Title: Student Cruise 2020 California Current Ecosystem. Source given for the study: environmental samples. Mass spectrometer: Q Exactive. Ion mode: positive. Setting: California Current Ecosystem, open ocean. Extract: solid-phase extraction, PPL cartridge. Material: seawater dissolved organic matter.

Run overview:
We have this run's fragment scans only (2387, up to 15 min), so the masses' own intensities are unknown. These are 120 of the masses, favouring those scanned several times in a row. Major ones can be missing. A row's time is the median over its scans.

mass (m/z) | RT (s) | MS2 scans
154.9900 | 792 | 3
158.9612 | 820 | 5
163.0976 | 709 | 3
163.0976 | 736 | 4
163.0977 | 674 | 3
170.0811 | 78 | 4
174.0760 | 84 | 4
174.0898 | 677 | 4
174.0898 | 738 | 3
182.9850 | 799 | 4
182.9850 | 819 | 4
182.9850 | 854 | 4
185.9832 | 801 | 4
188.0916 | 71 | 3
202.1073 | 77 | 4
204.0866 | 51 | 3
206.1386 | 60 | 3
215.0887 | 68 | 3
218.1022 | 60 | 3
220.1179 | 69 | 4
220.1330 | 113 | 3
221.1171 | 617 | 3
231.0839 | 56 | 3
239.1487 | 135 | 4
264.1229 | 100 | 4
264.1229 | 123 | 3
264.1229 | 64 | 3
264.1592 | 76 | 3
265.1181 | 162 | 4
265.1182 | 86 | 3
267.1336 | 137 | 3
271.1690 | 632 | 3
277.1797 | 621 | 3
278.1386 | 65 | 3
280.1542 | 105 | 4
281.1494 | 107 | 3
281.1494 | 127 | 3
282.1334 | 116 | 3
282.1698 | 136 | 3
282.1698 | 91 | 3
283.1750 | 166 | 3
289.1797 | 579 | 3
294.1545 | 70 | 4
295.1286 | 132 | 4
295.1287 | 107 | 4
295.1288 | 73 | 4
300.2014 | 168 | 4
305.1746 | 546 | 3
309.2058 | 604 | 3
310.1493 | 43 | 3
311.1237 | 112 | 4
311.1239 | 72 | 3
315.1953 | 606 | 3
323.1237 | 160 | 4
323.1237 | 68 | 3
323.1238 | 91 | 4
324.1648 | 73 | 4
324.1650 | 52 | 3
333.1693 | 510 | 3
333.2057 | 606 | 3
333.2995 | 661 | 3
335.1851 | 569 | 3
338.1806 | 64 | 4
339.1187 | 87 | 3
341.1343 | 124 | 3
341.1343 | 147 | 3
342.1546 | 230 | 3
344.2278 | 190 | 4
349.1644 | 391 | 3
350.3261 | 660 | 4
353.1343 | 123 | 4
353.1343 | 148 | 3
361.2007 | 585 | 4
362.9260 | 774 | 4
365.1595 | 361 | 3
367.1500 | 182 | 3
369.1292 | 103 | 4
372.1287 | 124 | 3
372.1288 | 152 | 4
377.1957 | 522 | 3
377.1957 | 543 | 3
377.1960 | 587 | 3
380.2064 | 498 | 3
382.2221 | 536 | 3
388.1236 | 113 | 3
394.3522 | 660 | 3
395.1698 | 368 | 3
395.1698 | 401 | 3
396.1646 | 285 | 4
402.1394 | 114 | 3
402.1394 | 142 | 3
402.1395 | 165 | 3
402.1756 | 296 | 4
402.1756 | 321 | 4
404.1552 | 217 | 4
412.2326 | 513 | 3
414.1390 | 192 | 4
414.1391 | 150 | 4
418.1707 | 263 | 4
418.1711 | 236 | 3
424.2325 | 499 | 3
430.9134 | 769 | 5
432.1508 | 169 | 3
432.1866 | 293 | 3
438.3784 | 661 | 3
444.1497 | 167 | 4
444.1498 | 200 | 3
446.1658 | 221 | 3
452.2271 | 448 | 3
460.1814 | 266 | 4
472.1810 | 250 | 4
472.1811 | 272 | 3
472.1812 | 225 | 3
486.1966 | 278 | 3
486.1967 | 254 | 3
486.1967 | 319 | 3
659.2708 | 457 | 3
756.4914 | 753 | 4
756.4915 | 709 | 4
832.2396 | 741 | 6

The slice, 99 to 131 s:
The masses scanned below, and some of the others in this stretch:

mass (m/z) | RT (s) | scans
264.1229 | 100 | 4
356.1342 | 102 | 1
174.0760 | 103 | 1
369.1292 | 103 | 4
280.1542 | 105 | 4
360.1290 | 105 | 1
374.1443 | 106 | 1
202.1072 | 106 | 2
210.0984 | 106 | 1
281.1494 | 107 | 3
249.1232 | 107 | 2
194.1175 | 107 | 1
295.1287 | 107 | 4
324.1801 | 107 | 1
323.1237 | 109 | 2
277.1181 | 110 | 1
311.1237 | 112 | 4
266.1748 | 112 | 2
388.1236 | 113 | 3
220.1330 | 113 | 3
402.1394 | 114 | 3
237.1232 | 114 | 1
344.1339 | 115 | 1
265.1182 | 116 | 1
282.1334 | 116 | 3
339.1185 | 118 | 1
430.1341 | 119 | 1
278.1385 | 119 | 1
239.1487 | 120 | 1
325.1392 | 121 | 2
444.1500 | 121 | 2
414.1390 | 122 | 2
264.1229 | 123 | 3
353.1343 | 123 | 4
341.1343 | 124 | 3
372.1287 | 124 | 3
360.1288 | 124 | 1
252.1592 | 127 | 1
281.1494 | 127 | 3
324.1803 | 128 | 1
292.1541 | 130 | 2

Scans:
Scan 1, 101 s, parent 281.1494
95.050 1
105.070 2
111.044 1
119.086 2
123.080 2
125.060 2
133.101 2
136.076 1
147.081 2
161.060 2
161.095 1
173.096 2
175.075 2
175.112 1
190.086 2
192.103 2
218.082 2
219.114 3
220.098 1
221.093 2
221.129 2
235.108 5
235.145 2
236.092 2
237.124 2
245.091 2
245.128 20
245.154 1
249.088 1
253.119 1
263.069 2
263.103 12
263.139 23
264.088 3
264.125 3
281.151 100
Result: Ion formula C14H21N2O4+; adduct and structure open.
Structure candidates for C14H20N2O4 [M+H]+, most likely first: 0.15 NCCCC(NC(Cc1ccccc1)C(=O)O)C(=O)O; 0.09 2,5-bis(propylamino)terephthalic acid, CCCNc1cc(C(=O)O)c(NCCC)cc1C(=O)O; 0.76 other
Peak formulas, by exact mass: 95.050: C6H7O+; 105.070: C8H9+; 111.044: C6H7O2+; 119.086: C9H11+; 123.080: C8H11O+; 125.060: C7H9O2+; 133.101: C10H13+; 136.076: C8H10NO+; 147.081: C10H11O+; 161.060: C10H9O2+; 175.075: C11H11O2+; 175.112: C12H15O+; 190.086: C11H12NO2+; 192.103: C11H14NO2+; 218.082: C12H12NO3+; 219.114: C12H15N2O2+; 220.098: C12H14NO3+; 221.093: C11H13N2O3+; 221.129: C12H17N2O2+; 235.108: C12H15N2O3+; 235.145: C13H19N2O2+; 236.092: C12H14NO4+; 237.124: C12H17N2O3+; 245.128: C14H17N2O2+; 253.119: C12H17N2O4+; 263.139: C14H19N2O3+; 264.125: C14H18NO4+; 281.151: C14H21N2O4+ precursor

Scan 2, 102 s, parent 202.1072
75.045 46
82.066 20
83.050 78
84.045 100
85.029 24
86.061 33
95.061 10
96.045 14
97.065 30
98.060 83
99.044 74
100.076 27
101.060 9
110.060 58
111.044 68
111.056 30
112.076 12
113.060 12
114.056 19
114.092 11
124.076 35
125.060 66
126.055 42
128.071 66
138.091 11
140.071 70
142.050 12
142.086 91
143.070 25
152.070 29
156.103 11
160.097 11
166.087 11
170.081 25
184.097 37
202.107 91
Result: Ion formula C9H16NO4+; adduct and structure open.
Peak formulas, by exact mass: 75.045: C3H7O2+; 82.066: C5H8N+; 83.050: C5H7O+; 84.045: C4H6NO+; 85.029: C4H5O2+; 86.061: C4H8NO+; 96.045: C5H6NO+; 97.065: C6H9O+; 98.060: C5H8NO+; 99.044: C5H7O2+; 100.076: C5H10NO+; 101.060: C5H9O2+; 110.060: C6H8NO+; 111.044: C6H7O2+; 112.076: C6H10NO+; 113.060: C6H9O2+; 114.056: C5H8NO2+; 114.092: C6H12NO+; 124.076: C7H10NO+; 125.060: C7H9O2+; 126.055: C6H8NO2+; 128.071: C6H10NO2+; 138.091: C8H12NO+; 140.071: C7H10NO2+; 142.050: C6H8NO3+; 142.086: C7H12NO2+; 143.070: C7H11O3+; 152.070: C8H10NO2+; 156.103: C8H14NO2+; 160.097: C7H14NO3+; 166.087: C9H12NO2+; 170.081: C8H12NO3+; 184.097: C9H14NO3+; 202.107: C9H16NO4+ precursor

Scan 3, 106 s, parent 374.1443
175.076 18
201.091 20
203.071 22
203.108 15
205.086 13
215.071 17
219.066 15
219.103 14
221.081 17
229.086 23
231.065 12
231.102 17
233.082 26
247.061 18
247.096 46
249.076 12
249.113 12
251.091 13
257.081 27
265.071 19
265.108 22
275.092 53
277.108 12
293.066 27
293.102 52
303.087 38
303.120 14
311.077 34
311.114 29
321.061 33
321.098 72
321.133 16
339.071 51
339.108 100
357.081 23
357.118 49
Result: Likely formula C16H20O9 ([M+NH4]+, ion C16H24NO9+).
Peak formulas, by exact mass: 175.076: C11H11O2+; 201.091: C13H13O2+; 203.071: C12H11O3+; 203.108: C13H15O2+; 205.086: C12H13O3+; 215.071: C13H11O3+; 221.081: C12H13O4+; 229.086: C14H13O3+; 231.065: C13H11O4+; 231.102: C14H15O3+; 233.082: C13H13O4+; 247.061: C13H11O5+; 249.076: C13H13O5+; 249.113: C14H17O4+; 251.091: C13H15O5+; 257.081: C15H13O4+; 265.071: C13H13O6+; 265.108: C14H17O5+; 275.092: C15H15O5+; 277.108: C15H17O5+; 293.066: C14H13O7+; 293.102: C15H17O6+; 303.087: C16H15O6+; 311.077: C14H15O8+; 311.114: C15H19O7+; 321.098: C16H17O7+; 339.108: C16H19O8+; 357.118: C16H21O9+

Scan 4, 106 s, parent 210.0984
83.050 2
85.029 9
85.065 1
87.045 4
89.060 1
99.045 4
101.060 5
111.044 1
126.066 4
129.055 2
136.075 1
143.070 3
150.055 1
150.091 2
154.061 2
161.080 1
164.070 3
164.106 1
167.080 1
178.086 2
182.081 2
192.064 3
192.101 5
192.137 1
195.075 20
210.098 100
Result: Likely formula C8H11N5O2 ([M+H]+, ion C8H12N5O2+).
Peak formulas, by exact mass: 83.050: C5H7O+; 85.029: C4H5O2+; 85.065: C5H9O+; 87.045: C4H7O2+; 99.045: C5H7O2+; 101.060: C5H9O2+; 126.066: C5H8N3O+; 150.091: C7H10N4+•; 154.061: C6H8N3O2+; 164.070: C7H8N4O+•; 192.064: C8H8N4O2+•; 195.075: C7H9N5O2+•; 210.098: C8H12N5O2+ precursor

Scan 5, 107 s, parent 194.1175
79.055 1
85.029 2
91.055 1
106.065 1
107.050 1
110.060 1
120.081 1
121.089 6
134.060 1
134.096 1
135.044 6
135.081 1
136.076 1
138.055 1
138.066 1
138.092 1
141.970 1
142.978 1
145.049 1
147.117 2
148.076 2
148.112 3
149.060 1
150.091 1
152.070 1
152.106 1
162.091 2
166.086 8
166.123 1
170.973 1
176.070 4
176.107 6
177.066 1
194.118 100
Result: Ion formula C11H16NO2+; adduct and structure open.
Peak formulas, by exact mass: 79.055: C6H7+; 85.029: C4H5O2+; 91.055: C7H7+; 106.065: C7H8N+; 107.050: C7H7O+; 110.060: C6H8NO+; 120.081: C8H10N+; 121.089: C8H11N+•; 134.060: C8H8NO+; 134.096: C9H12N+; 135.044: C8H7O2+; 135.081: C9H11O+; 136.076: C8H10NO+; 138.055: C7H8NO2+; 138.092: C8H12NO+; 148.076: C9H10NO+; 148.112: C10H14N+; 149.060: C9H9O2+; 150.091: C9H12NO+; 152.070: C8H10NO2+; 162.091: C10H12NO+; 166.086: C9H12NO2+; 166.123: C10H16NO+; 176.107: C11H14NO+; 194.118: C11H16NO2+ precursor

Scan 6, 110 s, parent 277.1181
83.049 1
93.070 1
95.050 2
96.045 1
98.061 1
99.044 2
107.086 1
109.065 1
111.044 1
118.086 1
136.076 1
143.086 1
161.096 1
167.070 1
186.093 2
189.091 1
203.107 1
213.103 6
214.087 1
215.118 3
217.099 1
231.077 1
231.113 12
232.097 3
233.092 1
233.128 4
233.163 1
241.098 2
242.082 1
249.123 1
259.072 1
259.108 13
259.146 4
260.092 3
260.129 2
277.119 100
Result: Ion formula C14H17N2O4+; adduct and structure open.
Peak formulas, by exact mass: 83.049: C5H7O+; 93.070: C7H9+; 95.050: C6H7O+; 96.045: C5H6NO+; 98.061: C5H8NO+; 99.044: C5H7O2+; 107.086: C8H11+; 109.065: C7H9O+; 111.044: C6H7O2+; 118.086: C5H12NO2+; 136.076: C8H10NO+; 143.086: C11H11+; 161.096: C11H13O+; 167.070: C9H11O3+; 186.093: C12H12NO+; 189.091: C12H13O2+; 203.107: C13H15O2+; 213.103: C13H13N2O+; 214.087: C13H12NO2+; 215.118: C13H15N2O+; 231.077: C12H11N2O3+; 231.113: C13H15N2O2+; 232.097: C13H14NO3+; 233.092: C12H13N2O3+; 233.128: C13H17N2O2+; 241.098: C14H13N2O2+; 242.082: C14H12NO3+; 249.123: C13H17N2O3+; 259.108: C14H15N2O3+; 260.092: C14H14NO4+; 277.119: C14H17N2O4+ precursor

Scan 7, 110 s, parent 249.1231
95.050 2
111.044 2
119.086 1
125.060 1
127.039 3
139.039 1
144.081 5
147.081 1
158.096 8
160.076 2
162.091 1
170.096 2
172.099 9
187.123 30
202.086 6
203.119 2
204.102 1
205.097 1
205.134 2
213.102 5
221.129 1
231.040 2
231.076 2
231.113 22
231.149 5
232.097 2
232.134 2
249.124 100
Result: Ion formula C13H17N2O3+; adduct and structure open.
Peak formulas, by exact mass: 95.050: C6H7O+; 111.044: C6H7O2+; 119.086: C9H11+; 125.060: C7H9O2+; 127.039: C6H7O3+; 139.039: C7H7O3+; 144.081: C10H10N+; 147.081: C10H11O+; 158.096: C11H12N+; 160.076: C10H10NO+; 162.091: C10H12NO+; 170.096: C12H12N+; 172.099: C11H12N2+•; 187.123: C12H15N2+; 202.086: C12H12NO2+; 203.119: C12H15N2O+; 204.102: C12H14NO2+; 205.097: C11H13N2O2+; 205.134: C12H17N2O+; 213.102: C13H13N2O+; 221.129: C12H17N2O2+; 231.113: C13H15N2O2+; 232.097: C13H14NO3+; 249.124: C13H17N2O3+ precursor

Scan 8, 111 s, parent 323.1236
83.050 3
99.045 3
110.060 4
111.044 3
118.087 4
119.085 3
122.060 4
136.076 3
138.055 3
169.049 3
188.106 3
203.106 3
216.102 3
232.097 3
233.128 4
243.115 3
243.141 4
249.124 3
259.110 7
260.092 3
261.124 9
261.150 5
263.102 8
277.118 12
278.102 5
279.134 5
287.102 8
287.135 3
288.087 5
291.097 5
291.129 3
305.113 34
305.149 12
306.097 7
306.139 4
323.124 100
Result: Ion formula C15H19N2O6+; adduct and structure open.
Peak formulas, by exact mass: 83.050: C5H7O+; 99.045: C5H7O2+; 110.060: C6H8NO+; 111.044: C6H7O2+; 118.087: C5H12NO2+; 119.085: C9H11+; 122.060: C7H8NO+; 136.076: C8H10NO+; 138.055: C7H8NO2+; 169.049: C8H9O4+; 188.106: C12H14NO+; 203.106: C13H15O2+; 216.102: C13H14NO2+; 232.097: C13H14NO3+; 233.128: C13H17N2O2+; 249.124: C13H17N2O3+; 260.092: C14H14NO4+; 261.124: C14H17N2O3+; 278.102: C14H16NO5+; 279.134: C14H19N2O4+; 288.087: C15H14NO5+; 305.113: C15H17N2O5+; 306.097: C15H16NO6+; 323.124: C15H19N2O6+ precursor

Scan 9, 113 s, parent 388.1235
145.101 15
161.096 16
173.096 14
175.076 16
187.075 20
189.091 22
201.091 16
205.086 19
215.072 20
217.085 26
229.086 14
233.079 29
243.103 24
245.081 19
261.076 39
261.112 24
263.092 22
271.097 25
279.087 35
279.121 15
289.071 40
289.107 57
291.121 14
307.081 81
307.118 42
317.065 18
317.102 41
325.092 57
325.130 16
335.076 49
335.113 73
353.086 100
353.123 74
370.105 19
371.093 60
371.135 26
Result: Likely formula C16H18O10 ([M+NH4]+, ion C16H22NO10+).
Peak formulas, by exact mass: 145.101: C11H13+; 161.096: C11H13O+; 175.076: C11H11O2+; 187.075: C12H11O2+; 189.091: C12H13O2+; 201.091: C13H13O2+; 205.086: C12H13O3+; 215.072: C13H11O3+; 229.086: C14H13O3+; 243.103: C15H15O3+; 245.081: C14H13O4+; 261.076: C14H13O5+; 261.112: C15H17O4+; 263.092: C14H15O5+; 279.087: C14H15O6+; 289.071: C15H13O6+; 307.081: C15H15O7+; 317.065: C16H13O7+; 325.092: C15H17O8+; 335.076: C16H15O8+; 353.086: C16H17O9+

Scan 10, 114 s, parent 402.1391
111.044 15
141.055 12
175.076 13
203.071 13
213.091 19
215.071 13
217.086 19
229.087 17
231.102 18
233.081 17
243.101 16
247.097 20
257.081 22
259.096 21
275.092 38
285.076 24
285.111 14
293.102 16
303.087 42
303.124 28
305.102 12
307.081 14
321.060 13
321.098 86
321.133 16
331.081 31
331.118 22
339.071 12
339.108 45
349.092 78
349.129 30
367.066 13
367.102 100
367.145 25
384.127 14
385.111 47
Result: Ion formula C17H24NO10+; adduct and structure open.
Peak formulas, by exact mass: 111.044: C6H7O2+; 141.055: C7H9O3+; 175.076: C11H11O2+; 203.071: C12H11O3+; 213.091: C14H13O2+; 215.071: C13H11O3+; 217.086: C13H13O3+; 229.087: C14H13O3+; 231.102: C14H15O3+; 233.081: C13H13O4+; 247.097: C14H15O4+; 257.081: C15H13O4+; 275.092: C15H15O5+; 285.076: C16H13O5+; 293.102: C15H17O6+; 303.087: C16H15O6+; 305.102: C16H17O6+; 307.081: C15H15O7+; 321.060: C15H13O8+; 321.098: C16H17O7+; 331.081: C17H15O7+; 339.071: C15H15O9+; 339.108: C16H19O8+; 349.092: C17H17O8+; 367.102: C17H19O9+

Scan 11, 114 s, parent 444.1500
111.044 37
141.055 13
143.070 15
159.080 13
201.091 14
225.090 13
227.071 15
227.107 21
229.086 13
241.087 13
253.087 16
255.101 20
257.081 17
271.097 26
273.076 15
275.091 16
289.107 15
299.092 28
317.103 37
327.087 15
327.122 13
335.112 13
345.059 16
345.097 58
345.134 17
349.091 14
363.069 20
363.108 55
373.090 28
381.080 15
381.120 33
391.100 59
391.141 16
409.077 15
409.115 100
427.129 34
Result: Likely formula C19H22O11 ([M+NH4]+, ion C19H26NO11+).
Peak formulas, by exact mass: 111.044: C6H7O2+; 141.055: C7H9O3+; 143.070: C7H11O3+; 159.080: C11H11O+; 201.091: C13H13O2+; 227.071: C14H11O3+; 227.107: C15H15O2+; 229.086: C14H13O3+; 241.087: C15H13O3+; 253.087: C16H13O3+; 255.101: C16H15O3+; 271.097: C16H15O4+; 275.091: C15H15O5+; 289.107: C16H17O5+; 299.092: C17H15O5+; 317.103: C17H17O6+; 327.087: C18H15O6+; 345.097: C18H17O7+; 349.091: C17H17O8+; 363.108: C18H19O8+; 381.120: C18H21O9+; 409.115: C19H21O10+

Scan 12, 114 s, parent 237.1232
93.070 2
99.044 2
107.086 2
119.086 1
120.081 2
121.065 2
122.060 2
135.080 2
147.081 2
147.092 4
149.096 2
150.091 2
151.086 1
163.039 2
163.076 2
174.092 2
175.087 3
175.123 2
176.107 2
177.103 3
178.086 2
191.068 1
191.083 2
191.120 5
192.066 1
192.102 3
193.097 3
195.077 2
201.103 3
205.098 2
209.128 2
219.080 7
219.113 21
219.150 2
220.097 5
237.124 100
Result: Ion formula C12H17N2O3+; adduct and structure open.
Peak formulas, by exact mass: 93.070: C7H9+; 99.044: C5H7O2+; 107.086: C8H11+; 119.086: C9H11+; 120.081: C8H10N+; 121.065: C8H9O+; 122.060: C7H8NO+; 135.080: C9H11O+; 147.081: C10H11O+; 147.092: C9H11N2+; 149.096: C10H13O+; 150.091: C9H12NO+; 151.086: C8H11N2O+; 163.039: C9H7O3+; 163.076: C10H11O2+; 174.092: C11H12NO+; 175.087: C10H11N2O+; 175.123: C11H15N2+; 176.107: C11H14NO+; 177.103: C10H13N2O+; 178.086: C10H12NO2+; 191.083: C10H11N2O2+; 192.066: C10H10NO3+; 192.102: C11H14NO2+; 193.097: C10H13N2O2+; 195.077: C9H11N2O3+; 201.103: C12H13N2O+; 205.098: C11H13N2O2+; 209.128: C11H17N2O2+; 219.113: C12H15N2O2+; 220.097: C12H14NO3+; 237.124: C12H17N2O3+ precursor

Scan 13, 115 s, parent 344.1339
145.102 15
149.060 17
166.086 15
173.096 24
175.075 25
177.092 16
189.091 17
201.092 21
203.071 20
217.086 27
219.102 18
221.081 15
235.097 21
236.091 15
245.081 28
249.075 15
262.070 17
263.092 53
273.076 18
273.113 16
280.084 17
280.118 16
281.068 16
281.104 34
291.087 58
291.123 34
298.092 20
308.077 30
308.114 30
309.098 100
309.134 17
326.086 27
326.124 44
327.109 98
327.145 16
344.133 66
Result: Ion formula C15H22NO8+; adduct and structure open.
Peak formulas, by exact mass: 145.102: C11H13+; 149.060: C9H9O2+; 166.086: C9H12NO2+; 175.075: C11H11O2+; 177.092: C11H13O2+; 189.091: C12H13O2+; 201.092: C13H13O2+; 203.071: C12H11O3+; 217.086: C13H13O3+; 219.102: C13H15O3+; 221.081: C12H13O4+; 235.097: C13H15O4+; 245.081: C14H13O4+; 263.092: C14H15O5+; 273.076: C15H13O5+; 280.118: C14H18NO5+; 291.087: C15H15O6+; 298.092: C13H16NO7+; 308.114: C15H18NO6+; 309.098: C15H17O7+; 326.124: C15H20NO7+; 327.109: C15H19O8+; 344.133: C15H22NO8+ precursor

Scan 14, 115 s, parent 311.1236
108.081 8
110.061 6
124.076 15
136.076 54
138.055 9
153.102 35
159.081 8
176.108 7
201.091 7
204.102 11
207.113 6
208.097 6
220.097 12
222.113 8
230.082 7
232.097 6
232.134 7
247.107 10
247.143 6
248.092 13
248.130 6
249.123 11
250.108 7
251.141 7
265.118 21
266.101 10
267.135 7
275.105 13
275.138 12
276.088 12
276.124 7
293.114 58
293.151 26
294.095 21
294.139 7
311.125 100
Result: Likely formula C14H18N2O6 ([M+H]+, ion C14H19N2O6+).
Peak formulas, by exact mass: 108.081: C7H10N+; 110.061: C6H8NO+; 124.076: C7H10NO+; 136.076: C8H10NO+; 138.055: C7H8NO2+; 153.102: C8H13N2O+; 159.081: C11H11O+; 176.108: C11H14NO+; 201.091: C13H13O2+; 204.102: C12H14NO2+; 207.113: C11H15N2O2+; 208.097: C11H14NO3+; 220.097: C12H14NO3+; 222.113: C12H16NO3+; 230.082: C13H12NO3+; 232.097: C13H14NO3+; 248.092: C13H14NO4+; 250.108: C13H16NO4+; 265.118: C13H17N2O4+; 267.135: C13H19N2O4+; 276.088: C14H14NO5+; 293.114: C14H17N2O5+; 311.125: C14H19N2O6+ precursor

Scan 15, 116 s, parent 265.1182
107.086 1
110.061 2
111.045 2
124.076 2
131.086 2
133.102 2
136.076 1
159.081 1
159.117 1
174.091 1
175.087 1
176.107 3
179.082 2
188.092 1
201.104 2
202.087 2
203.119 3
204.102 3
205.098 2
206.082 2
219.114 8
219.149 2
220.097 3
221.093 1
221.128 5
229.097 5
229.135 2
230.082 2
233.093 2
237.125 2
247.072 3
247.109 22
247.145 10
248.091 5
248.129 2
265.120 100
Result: Ion formula C13H17N2O4+; adduct and structure open.
Peak formulas, by exact mass: 107.086: C8H11+; 110.061: C6H8NO+; 111.045: C6H7O2+; 124.076: C7H10NO+; 131.086: C10H11+; 133.102: C10H13+; 136.076: C8H10NO+; 159.081: C11H11O+; 159.117: C12H15+; 174.091: C11H12NO+; 175.087: C10H11N2O+; 176.107: C11H14NO+; 179.082: C9H11N2O2+; 188.092: C8H14NO4+; 202.087: C12H12NO2+; 203.119: C12H15N2O+; 204.102: C12H14NO2+; 205.098: C11H13N2O2+; 206.082: C11H12NO3+; 219.114: C12H15N2O2+; 220.097: C12H14NO3+; 221.093: C11H13N2O3+; 221.128: C12H17N2O2+; 229.097: C13H13N2O2+; 230.082: C13H12NO3+; 233.093: C12H13N2O3+; 247.109: C13H15N2O3+; 248.091: C13H14NO4+; 265.120: C13H17N2O4+ precursor

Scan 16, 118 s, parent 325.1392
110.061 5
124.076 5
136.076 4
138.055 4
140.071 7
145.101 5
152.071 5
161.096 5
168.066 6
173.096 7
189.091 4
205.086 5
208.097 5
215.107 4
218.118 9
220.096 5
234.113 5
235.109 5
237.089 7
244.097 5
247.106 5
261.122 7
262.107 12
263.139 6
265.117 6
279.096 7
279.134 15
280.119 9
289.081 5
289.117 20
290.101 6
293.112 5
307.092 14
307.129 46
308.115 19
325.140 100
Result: Ion formula C15H21N2O6+; adduct and structure open.
Peak formulas, by exact mass: 110.061: C6H8NO+; 124.076: C7H10NO+; 136.076: C8H10NO+; 138.055: C7H8NO2+; 140.071: C7H10NO2+; 145.101: C11H13+; 152.071: C8H10NO2+; 161.096: C11H13O+; 168.066: C8H10NO3+; 189.091: C12H13O2+; 205.086: C12H13O3+; 208.097: C11H14NO3+; 215.107: C14H15O2+; 218.118: C13H16NO2+; 220.096: C12H14NO3+; 234.113: C13H16NO3+; 235.109: C12H15N2O3+; 244.097: C14H14NO3+; 262.107: C14H16NO4+; 263.139: C14H19N2O3+; 279.134: C14H19N2O4+; 280.119: C14H18NO5+; 307.129: C15H19N2O5+; 308.115: C15H18NO6+; 325.140: C15H21N2O6+ precursor

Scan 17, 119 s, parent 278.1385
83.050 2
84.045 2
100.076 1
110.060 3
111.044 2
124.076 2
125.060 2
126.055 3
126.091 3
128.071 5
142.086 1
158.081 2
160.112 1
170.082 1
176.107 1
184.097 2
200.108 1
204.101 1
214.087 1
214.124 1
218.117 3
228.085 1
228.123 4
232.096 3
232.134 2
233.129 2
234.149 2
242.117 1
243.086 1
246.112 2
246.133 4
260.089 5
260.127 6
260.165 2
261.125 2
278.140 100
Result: Tentative composition C15H20NO4+.
Peak formulas, by exact mass: 83.050: C5H7O+; 84.045: C4H6NO+; 100.076: C5H10NO+; 110.060: C6H8NO+; 111.044: C6H7O2+; 124.076: C7H10NO+; 125.060: C7H9O2+; 126.055: C6H8NO2+; 126.091: C7H12NO+; 128.071: C6H10NO2+; 142.086: C7H12NO2+; 158.081: C7H12NO3+; 160.112: C11H14N+; 170.082: C8H12NO3+; 176.107: C11H14NO+; 184.097: C9H14NO3+; 200.108: C13H14NO+; 214.087: C13H12NO2+; 214.124: C14H16NO+; 218.117: C13H16NO2+; 228.123: C11H18NO4+; 232.134: C14H18NO2+; 234.149: C14H20NO2+; 242.117: C15H16NO2+; 246.112: C14H16NO3+; 278.140: C15H20NO4+ precursor

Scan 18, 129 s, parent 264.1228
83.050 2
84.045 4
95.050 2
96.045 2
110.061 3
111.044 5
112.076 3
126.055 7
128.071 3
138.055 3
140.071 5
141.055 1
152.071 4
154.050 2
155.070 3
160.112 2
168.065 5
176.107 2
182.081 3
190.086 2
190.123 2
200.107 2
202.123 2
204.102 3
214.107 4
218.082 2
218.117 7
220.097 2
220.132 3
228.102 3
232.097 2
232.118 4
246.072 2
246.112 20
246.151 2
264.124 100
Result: Ion formula C14H18NO4+; adduct and structure open.
Peak formulas, by exact mass: 83.050: C5H7O+; 84.045: C4H6NO+; 95.050: C6H7O+; 96.045: C5H6NO+; 110.061: C6H8NO+; 111.044: C6H7O2+; 112.076: C6H10NO+; 126.055: C6H8NO2+; 128.071: C6H10NO2+; 138.055: C7H8NO2+; 140.071: C7H10NO2+; 141.055: C7H9O3+; 152.071: C8H10NO2+; 154.050: C7H8NO3+; 155.070: C8H11O3+; 160.112: C11H14N+; 168.065: C8H10NO3+; 176.107: C11H14NO+; 182.081: C9H12NO3+; 190.086: C11H12NO2+; 190.123: C12H16NO+; 200.107: C13H14NO+; 202.123: C13H16NO+; 204.102: C12H14NO2+; 218.082: C12H12NO3+; 218.117: C13H16NO2+; 220.097: C12H14NO3+; 228.102: C14H14NO2+; 232.097: C13H14NO3+; 246.112: C14H16NO3+; 264.124: C14H18NO4+ precursor

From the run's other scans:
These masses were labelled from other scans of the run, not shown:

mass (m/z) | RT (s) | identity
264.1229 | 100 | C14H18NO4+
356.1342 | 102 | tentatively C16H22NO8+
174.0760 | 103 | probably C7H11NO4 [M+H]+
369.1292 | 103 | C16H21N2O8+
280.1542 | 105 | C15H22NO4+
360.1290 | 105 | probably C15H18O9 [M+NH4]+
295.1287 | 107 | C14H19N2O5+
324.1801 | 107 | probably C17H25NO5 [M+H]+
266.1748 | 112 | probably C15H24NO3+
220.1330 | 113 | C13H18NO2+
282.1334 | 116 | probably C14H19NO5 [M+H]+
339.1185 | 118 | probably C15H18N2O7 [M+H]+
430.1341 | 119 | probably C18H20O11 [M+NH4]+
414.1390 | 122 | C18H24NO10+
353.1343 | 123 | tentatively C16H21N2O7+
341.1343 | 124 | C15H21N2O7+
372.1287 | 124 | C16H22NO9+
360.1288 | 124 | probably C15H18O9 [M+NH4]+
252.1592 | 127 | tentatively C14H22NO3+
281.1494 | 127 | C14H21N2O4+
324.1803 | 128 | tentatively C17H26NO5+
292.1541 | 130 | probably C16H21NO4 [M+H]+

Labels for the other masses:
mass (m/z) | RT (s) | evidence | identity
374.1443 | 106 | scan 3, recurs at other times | probably C16H20O9 [M+NH4]+ (perhaps background, or a peak's tail)
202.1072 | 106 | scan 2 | C9H16NO4+
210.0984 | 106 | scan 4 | probably C8H11N5O2 [M+H]+
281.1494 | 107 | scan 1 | C14H21N2O4+
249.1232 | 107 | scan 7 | C13H17N2O3+
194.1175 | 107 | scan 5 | C11H16NO2+
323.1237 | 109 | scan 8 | C15H19N2O6+
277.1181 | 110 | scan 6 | C14H17N2O4+
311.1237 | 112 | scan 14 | probably C14H18N2O6 [M+H]+
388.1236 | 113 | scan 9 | probably C16H18O10 [M+NH4]+
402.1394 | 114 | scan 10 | C17H24NO10+
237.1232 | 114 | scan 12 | C12H17N2O3+
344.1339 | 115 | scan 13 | C15H22NO8+
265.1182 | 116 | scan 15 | C13H17N2O4+
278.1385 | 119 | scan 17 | tentatively C15H20NO4+
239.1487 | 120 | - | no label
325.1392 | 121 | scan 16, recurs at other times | C15H21N2O6+ (perhaps background, or a peak's tail)
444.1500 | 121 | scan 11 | probably C19H22O11 [M+NH4]+
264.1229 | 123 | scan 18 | C14H18NO4+